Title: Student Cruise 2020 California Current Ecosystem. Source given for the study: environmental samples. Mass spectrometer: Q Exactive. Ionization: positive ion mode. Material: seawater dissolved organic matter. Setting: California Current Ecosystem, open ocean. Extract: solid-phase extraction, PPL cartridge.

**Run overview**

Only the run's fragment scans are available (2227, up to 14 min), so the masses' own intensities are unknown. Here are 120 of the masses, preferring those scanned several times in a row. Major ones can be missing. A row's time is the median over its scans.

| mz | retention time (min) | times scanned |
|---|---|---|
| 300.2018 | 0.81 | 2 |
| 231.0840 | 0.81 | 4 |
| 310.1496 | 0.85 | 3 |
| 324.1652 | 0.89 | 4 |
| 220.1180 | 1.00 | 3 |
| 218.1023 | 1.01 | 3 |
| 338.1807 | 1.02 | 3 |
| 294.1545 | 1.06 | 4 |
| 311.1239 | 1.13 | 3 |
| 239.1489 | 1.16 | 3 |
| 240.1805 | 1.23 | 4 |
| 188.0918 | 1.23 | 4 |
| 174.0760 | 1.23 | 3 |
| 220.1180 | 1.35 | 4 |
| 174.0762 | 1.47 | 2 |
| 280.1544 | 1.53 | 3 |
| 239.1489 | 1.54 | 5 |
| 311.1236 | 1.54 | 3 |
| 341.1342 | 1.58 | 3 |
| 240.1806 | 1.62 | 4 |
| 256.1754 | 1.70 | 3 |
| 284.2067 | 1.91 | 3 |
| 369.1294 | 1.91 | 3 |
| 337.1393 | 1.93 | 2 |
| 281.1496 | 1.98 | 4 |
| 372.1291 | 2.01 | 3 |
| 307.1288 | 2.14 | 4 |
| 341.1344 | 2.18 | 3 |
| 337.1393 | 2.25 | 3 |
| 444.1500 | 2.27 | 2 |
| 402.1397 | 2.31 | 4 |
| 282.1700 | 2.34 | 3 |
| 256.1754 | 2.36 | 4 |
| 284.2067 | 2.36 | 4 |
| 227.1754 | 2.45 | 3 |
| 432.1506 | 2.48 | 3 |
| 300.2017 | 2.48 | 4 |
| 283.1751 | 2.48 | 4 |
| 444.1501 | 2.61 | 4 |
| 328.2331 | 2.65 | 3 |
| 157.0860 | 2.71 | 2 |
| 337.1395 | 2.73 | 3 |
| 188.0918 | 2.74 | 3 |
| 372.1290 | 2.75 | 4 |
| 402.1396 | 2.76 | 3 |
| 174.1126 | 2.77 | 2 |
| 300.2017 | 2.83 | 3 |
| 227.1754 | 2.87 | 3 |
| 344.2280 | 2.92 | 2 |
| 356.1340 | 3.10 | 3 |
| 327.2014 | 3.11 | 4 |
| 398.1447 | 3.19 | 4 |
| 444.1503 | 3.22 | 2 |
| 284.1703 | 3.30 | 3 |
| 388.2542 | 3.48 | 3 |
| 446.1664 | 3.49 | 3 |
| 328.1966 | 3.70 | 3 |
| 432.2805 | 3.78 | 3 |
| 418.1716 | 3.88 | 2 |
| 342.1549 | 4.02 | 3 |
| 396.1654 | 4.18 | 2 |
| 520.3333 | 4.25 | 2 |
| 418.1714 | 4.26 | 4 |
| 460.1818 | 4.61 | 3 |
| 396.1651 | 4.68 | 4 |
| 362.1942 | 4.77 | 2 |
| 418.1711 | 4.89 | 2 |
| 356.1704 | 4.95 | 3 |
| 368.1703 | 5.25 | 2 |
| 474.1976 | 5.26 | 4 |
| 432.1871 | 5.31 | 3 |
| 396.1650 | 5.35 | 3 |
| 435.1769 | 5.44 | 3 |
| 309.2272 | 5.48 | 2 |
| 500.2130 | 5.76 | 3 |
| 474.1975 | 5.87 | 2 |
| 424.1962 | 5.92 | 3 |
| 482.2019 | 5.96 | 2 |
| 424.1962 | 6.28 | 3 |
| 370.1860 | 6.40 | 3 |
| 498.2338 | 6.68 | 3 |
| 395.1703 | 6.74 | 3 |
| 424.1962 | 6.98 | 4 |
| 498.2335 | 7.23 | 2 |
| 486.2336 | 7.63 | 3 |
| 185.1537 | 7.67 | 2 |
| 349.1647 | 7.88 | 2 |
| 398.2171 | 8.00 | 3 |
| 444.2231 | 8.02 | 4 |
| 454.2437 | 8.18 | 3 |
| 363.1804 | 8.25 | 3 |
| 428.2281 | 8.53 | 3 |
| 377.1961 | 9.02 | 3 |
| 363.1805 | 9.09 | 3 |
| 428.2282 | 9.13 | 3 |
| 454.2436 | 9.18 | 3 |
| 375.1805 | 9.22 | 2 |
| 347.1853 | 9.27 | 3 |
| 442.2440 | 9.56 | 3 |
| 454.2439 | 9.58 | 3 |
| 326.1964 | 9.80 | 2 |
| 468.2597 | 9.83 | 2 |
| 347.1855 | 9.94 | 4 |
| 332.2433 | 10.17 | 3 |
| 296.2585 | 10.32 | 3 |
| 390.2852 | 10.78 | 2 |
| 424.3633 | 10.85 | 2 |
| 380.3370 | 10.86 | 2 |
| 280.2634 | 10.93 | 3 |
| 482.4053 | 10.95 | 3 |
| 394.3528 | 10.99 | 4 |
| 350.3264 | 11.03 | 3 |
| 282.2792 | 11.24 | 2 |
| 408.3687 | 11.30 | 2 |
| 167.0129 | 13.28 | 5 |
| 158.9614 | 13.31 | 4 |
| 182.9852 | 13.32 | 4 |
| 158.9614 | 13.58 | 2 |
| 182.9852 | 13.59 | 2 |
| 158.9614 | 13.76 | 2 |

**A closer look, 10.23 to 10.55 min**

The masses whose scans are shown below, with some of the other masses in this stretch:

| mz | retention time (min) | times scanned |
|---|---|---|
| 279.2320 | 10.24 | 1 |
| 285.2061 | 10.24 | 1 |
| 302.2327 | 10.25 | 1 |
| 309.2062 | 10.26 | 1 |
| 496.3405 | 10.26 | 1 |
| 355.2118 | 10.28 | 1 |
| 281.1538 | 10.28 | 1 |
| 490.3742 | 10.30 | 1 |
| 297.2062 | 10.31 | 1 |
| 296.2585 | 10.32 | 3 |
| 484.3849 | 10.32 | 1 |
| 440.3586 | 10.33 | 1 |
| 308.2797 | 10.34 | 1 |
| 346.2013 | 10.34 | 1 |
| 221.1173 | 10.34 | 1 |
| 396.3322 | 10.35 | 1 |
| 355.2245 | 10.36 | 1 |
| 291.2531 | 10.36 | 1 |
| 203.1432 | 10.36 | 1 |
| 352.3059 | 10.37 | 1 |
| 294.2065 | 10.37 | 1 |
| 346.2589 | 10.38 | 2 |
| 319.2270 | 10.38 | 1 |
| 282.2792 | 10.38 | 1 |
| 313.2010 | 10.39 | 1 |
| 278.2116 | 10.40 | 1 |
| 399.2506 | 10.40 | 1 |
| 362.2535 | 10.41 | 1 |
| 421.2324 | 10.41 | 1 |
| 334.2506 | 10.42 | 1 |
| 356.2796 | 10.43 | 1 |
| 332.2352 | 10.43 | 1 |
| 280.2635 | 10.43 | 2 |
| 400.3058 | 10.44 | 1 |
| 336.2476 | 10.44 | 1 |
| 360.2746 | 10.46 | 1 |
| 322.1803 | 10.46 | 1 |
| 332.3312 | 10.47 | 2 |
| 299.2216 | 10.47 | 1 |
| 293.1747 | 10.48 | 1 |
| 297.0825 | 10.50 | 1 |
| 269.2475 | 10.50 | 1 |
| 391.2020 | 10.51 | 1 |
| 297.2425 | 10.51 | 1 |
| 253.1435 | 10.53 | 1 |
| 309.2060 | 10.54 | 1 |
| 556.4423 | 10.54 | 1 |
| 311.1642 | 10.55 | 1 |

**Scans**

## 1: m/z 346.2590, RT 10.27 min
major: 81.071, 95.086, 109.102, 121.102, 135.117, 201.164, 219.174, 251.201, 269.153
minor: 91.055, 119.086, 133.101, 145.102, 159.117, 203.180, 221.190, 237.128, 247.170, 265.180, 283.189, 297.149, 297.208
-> Fragment formulas: 251.201 C16H27O2+, 219.174 C15H23O+, 201.164 C15H21+. Ion C18H36NO5+, likely [M+NH4]+ of C18H32O5; structure open. Confidence 0.97.

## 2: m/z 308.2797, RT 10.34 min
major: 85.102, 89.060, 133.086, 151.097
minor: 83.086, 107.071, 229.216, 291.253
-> Fragment formulas: 151.097 C6H15O4+, 107.071 C4H11O3+, 85.102 C6H13+. [M+NH4]+ of C16H34O4; a weak lead is 2-[2-(2-decoxyethoxy)ethoxy]ethanol, CCCCCCCCCCOCCOCCOCCO or something close to it. Confidence 0.56. Likely class: Organooxygen compounds.

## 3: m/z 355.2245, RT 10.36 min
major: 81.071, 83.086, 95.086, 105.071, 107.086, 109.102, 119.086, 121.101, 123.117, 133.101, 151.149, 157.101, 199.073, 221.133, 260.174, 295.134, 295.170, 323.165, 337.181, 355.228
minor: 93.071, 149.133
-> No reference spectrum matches. No formula scored well. By mass alone: 121.101 C9H13+, 109.102 C8H13+, 107.086 C8H11+, 95.086 C7H11+, 81.071 C6H9+.

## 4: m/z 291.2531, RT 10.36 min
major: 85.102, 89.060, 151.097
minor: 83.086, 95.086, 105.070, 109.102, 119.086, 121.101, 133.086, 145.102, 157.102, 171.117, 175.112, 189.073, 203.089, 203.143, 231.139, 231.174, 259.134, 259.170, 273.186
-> Elutes with scan 2, and the two masses fit one molecule, C16H34O4, as [M+NH4]+ there and [M+H]+ here. That would make the ion C16H35O4+.
Candidates for C16H34O4 [M+H]+, with the chance of each: 38% 2-[2-(2-decoxyethoxy)ethoxy]ethanol, CCCCCCCCCCOCCOCCOCCO; 62% not listed

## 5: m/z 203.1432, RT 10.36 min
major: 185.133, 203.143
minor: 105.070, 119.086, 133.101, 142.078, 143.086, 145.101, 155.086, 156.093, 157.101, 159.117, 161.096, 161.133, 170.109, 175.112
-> Assigned ions: 185.133 C14H17+, 157.101 C12H13+. Ion C14H19O+, likely [M+H]+ of C14H18O; structure open. Confidence 0.72.

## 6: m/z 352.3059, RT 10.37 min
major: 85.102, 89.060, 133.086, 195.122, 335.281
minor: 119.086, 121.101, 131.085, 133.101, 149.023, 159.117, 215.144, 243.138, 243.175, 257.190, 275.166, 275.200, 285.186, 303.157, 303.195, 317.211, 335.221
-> Ion C18H42NO5+, likely [M+NH4]+ of C18H38O5; structure open. Confidence 0.92. Likely class: Organooxygen compounds. This scan alone may not settle the call.
Candidates for C18H38O5 [M+NH4]+, with the chance of each: 33% 2-[2-[2-(2-decoxyethoxy)ethoxy]ethoxy]ethanol, CCCCCCCCCCOCCOCCOCCOCCO; 4% 2-[2-[2-[2-(8-methylnonoxy)ethoxy]ethoxy]ethoxy]ethanol, CC(C)CCCCCCCOCCOCCOCCOCCO; 63% not listed

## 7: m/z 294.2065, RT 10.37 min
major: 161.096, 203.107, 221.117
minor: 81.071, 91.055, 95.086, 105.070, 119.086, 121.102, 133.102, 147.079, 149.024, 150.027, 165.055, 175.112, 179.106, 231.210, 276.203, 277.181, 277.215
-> Fragments: 221.117 C13H17O3+, 179.106 C11H15O2+, 165.055 C9H9O3+, 161.096 C11H13O+. Ion formula C17H28NO3+; adduct and structure open. Confidence 1.00.

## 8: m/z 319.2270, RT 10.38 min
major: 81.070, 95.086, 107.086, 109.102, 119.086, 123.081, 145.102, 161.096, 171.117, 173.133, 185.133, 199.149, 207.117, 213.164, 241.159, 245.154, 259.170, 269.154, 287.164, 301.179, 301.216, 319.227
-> Fragments: 119.086 C9H11+, 107.086 C8H11+. Ion C20H31O3+, likely [M+H]+ of C20H30O3; structure open. Confidence 0.84.
Candidates for C20H30O3 [M+H]+, with the chance of each: 16% Isosteviol, CC12CCC3C(CCC4C(C)(C(=O)O)CCCC34C)(CC1=O)C2; 9% Steviol, C=C1CC23CCC4C(C)(C(=O)O)CCCC4(C)C2CCC1(O)C3; 6% C=CC1(C)C=C2CCC3C(C)(C(=O)O)CCCC3(C)C2CC1O; 3% (Ent-7alpha)-7-Hydroxy-8(14),15-pimaradien-19-oic acid, C=CC1(C)C=C2C(O)CC3C(C)(C(=O)O)CCCC3(C)C2CC1; 3% Cyathin A3, CC(C)C1=C2C3CC(O)C(CO)=CC(=O)C3(C)CCC2(C)CC1; 63% not listed

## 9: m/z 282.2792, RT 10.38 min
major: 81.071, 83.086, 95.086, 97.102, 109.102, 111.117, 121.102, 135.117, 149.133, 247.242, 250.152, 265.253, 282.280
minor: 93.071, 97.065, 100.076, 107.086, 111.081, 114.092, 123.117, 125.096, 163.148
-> A weak lead: FA 18:1 amide, C18H35NO, [M+H]+. Confidence 0.52.

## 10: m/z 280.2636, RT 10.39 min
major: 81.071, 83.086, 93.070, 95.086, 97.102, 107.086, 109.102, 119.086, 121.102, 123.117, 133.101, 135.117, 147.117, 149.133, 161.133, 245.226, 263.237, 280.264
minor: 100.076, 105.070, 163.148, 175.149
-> Fragments: 95.086 C7H11+, 81.071 C6H9+. Probably FA 18:2 amide, C18H33NO, as [M+H]+. Confidence 0.79.

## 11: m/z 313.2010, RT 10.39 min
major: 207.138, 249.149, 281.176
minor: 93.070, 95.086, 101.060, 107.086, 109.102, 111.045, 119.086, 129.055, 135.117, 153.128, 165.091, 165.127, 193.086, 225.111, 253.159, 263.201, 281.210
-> Fragments: 281.176 C16H25O4+, 249.149 C15H21O3+, 207.138 C13H19O2+, 165.091 C10H13O2+. Ion C17H29O5+, likely [M+H]+ of C17H28O5; structure open. Confidence 0.86.

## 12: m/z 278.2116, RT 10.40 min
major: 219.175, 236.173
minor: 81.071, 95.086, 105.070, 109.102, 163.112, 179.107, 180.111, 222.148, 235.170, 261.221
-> Tentative composition C17H28NO2+. Confidence 0.73.

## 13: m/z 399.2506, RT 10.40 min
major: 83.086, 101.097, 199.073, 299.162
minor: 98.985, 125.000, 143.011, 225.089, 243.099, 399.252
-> Fragment formulas: 299.162 C12H28O6P+, 199.073 C6H16O5P+, 143.011 C2H8O5P+, 101.097 C6H13O+, 98.985 H4O4P+, 83.086 C6H11+. C18H39O7P, seen as [M+H]+. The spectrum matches Tri(butoxyethyl)phosphate, CCCCOCCOP(=O)(OCCOCCCC)OCCOCCCC (MSI level 2). Belongs to Organic acids and derivatives > Organic phosphoric acids and derivatives.

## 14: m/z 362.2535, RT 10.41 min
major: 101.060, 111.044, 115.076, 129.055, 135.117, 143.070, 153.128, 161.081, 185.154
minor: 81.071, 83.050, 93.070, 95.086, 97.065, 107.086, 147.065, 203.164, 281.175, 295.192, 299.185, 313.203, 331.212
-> Ion C18H36NO6+, likely [M+NH4]+ of C18H32O6; structure open. Confidence 1.00. Likely class: Fatty Acyls.

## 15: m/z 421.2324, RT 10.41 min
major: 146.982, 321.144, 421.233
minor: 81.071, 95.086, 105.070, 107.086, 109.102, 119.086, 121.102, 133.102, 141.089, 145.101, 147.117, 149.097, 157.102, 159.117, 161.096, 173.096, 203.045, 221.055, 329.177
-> Elutes with scan 13, and the two masses fit one molecule, C18H39O7P, as [M+H]+ there and [M+Na]+ here. The ion is then C18H39NaO7P+.
Candidates for C18H39O7P [M+Na]+, with the chance of each: 17% Tri(butoxyethyl)phosphate, CCCCOCCOP(=O)(OCCOCCCC)OCCOCCCC; 83% not listed

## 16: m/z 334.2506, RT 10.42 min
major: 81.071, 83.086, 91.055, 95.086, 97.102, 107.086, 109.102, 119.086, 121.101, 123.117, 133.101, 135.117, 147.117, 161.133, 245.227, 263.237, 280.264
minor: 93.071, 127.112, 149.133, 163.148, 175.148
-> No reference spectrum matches. No formula scored well. By mass alone: 109.102 C8H13+, 97.102 C7H13+, 95.086 C7H11+, 83.086 C6H11+, 81.071 C6H9+.

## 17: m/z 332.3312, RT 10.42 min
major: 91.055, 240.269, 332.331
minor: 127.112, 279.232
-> Fragments: 240.269 C16H34N+, 91.055 C7H7+. [M]+ of C23H42N: Benzyl-dimethyl-tetradecylammonium, CCCCCCCCCCCCCC[N+](C)(C)Cc1ccccc1, or an isomer much like it. Confidence 0.97. Likely class: Benzene and substituted derivatives.

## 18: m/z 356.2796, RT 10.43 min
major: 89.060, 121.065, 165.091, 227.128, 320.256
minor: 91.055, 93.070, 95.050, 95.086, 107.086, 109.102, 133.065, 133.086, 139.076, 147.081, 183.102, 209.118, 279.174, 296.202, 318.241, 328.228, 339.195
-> Fragment formulas: 227.128 C12H19O4+, 165.091 C10H13O2+, 139.076 C8H11O2+, 121.065 C8H9O+, 93.070 C7H9+. Ion C20H38NO4+, likely [M+NH4]+ of C20H34O4; structure open. Confidence 0.95. Likely class: Benzene and substituted derivatives.
Candidates for C20H34O4 [M+NH4]+, with the chance of each: 49% CC(C)(C)CC(C)(C)c1ccc(OCCOCCOCCO)cc1; 51% not listed

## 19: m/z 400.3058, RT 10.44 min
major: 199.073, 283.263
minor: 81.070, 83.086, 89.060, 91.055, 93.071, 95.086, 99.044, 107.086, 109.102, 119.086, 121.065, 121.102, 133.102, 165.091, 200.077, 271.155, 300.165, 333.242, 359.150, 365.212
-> Peaks explained: 271.155 C14H23O5+, 121.102 C9H13+, 121.065 C8H9O+, 83.086 C6H11+. Ion C22H42NO5+, likely [M+NH4]+ of C22H38O5; structure open.

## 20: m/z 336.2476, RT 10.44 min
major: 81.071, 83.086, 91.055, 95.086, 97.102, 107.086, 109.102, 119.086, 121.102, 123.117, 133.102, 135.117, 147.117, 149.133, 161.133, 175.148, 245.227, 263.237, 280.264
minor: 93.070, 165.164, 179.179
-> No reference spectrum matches. No formula scored well. By mass alone: 123.117 C9H15+, 109.102 C8H13+, 95.086 C7H11+, 83.086 C6H11+, 81.071 C6H9+.

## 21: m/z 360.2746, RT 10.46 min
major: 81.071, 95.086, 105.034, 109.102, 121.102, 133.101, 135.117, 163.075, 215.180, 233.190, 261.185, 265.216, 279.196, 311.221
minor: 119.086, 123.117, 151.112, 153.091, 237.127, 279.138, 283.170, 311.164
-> Fragments: 265.216 C17H29O2+, 215.180 C16H23+, 163.075 C10H11O2+. Ion C19H38NO5+, likely [M+NH4]+ of C19H34O5; structure open. Confidence 0.97.

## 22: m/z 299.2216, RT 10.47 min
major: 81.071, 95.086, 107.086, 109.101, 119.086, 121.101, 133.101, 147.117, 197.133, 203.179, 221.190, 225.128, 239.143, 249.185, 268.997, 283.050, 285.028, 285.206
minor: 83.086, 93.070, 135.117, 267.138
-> Fragments: 133.101 C10H13+, 95.086 C7H11+. Ion formula C17H31O4+; adduct and structure open.

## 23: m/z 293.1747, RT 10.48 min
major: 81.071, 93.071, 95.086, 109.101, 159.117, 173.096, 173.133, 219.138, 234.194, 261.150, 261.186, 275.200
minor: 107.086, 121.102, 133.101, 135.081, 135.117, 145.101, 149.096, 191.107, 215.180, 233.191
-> Fragment formulas: 261.150 C16H21O3+, 219.138 C14H19O2+, 173.096 C12H13O+, 159.117 C12H15+, 95.086 C7H11+, 81.071 C6H9+. Ion formula C17H25O4+; adduct and structure open. Confidence 1.00.

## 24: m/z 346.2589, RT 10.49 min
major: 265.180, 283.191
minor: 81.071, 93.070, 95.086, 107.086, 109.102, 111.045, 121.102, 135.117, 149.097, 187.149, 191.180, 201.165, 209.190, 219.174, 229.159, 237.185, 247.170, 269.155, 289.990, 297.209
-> Fragments: 283.191 C16H27O4+, 265.180 C16H25O3+, 237.185 C15H25O2+, 209.190 C14H25O+. Ion C18H36NO5+, likely [M+NH4]+ of C18H32O5; structure open. Confidence 0.98.

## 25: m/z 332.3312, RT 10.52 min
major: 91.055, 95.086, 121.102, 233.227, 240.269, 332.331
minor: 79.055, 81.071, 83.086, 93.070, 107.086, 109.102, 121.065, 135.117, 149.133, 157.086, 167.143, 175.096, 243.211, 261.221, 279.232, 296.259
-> Fragment formulas: 240.269 C16H34N+, 233.227 C17H29+, 91.055 C7H7+. Tentative composition C23H42N+. Confidence 0.88.

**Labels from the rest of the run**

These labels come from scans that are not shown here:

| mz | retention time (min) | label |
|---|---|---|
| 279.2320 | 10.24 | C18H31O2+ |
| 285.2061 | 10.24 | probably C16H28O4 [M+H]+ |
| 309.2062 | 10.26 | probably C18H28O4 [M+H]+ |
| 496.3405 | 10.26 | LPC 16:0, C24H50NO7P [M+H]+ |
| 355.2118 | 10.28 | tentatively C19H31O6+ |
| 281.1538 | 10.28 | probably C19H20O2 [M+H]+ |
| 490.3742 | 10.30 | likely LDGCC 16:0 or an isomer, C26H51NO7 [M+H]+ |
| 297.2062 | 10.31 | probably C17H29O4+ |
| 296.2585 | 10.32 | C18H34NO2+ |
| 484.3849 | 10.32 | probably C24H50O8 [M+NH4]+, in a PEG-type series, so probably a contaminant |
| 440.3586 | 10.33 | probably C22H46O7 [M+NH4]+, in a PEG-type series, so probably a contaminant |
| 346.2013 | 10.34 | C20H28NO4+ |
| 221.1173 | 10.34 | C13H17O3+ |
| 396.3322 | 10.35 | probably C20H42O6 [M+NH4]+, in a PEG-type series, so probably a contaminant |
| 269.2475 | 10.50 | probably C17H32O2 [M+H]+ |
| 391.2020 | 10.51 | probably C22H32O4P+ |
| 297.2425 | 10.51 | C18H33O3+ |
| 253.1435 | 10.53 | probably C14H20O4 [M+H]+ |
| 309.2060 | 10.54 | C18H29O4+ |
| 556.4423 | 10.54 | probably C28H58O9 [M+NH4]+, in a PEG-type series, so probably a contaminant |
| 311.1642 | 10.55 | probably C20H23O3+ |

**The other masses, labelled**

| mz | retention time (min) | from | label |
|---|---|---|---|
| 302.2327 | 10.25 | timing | probably [M+NH4]+ of the molecule that gives 285.2061 (C16H28O4) |
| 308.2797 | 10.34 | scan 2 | tentatively 2-[2-(2-decoxyethoxy)ethoxy]ethanol or an isomer, C16H34O4 [M+NH4]+, usually a lab contaminant |
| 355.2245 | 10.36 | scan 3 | not assigned |
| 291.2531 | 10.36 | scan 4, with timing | probably [M+H]+ of the molecule that gives 308.2797 (tentatively 2-[2-(2-decoxyethoxy)ethoxy]ethanol or an isomer), usually a lab contaminant |
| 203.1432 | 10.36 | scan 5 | probably C14H18O [M+H]+ |
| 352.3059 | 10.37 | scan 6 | probably C18H38O5 [M+NH4]+, in a PEG-type series, so probably a contaminant |
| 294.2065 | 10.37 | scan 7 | C17H28NO3+ |
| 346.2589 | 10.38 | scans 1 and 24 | probably C18H32O5 [M+NH4]+ |
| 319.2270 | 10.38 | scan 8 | probably C20H30O3 [M+H]+ |
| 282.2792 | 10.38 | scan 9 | tentatively FA 18:1 amide, C18H35NO [M+H]+, usually a lab contaminant |
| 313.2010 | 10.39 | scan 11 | probably C17H28O5 [M+H]+ |
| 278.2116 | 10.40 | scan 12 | tentatively C17H28NO2+ |
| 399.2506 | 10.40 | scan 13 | putatively Tri(butoxyethyl)phosphate, C18H39O7P [M+H]+, usually a lab contaminant |
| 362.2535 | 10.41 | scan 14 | probably C18H32O6 [M+NH4]+ |
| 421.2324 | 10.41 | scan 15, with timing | probably [M+Na]+ of the molecule that gives 399.2506 (putatively Tri(butoxyethyl)phosphate), usually a lab contaminant |
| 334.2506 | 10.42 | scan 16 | not assigned |
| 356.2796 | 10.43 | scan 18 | probably C20H34O4 [M+NH4]+ |
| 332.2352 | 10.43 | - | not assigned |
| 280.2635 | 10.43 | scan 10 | likely FA 18:2 amide, C18H33NO [M+H]+ |
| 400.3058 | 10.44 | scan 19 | probably C22H38O5 [M+NH4]+ |
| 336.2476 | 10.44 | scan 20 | not assigned |
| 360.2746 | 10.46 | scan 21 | probably C19H34O5 [M+NH4]+ |
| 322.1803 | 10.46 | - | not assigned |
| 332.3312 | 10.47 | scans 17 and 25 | Benzyl-dimethyl-tetradecylammonium or an isomer, C23H42N [M]+, usually a lab contaminant |
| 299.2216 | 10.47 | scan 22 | probably C17H31O4+ |
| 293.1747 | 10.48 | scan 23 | C17H25O4+ |
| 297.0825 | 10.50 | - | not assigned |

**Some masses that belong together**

- At 10.24 min, 2 masses probably come from one molecule, C16H28O4: 285.2061 [M+H]+ and 302.2327 [M+NH4]+.
- At 10.34 min, 2 masses probably come from one molecule, tentatively 2-[2-(2-decoxyethoxy)ethoxy]ethanol or an isomer (C16H34O4), usually a lab contaminant: 308.2797 [M+NH4]+ and 291.2531 [M+H]+.
- At 10.40 min, 2 masses probably come from one molecule, putatively Tri(butoxyethyl)phosphate (C18H39O7P), usually a lab contaminant: 399.2506 [M+H]+ and 421.2324 [M+Na]+.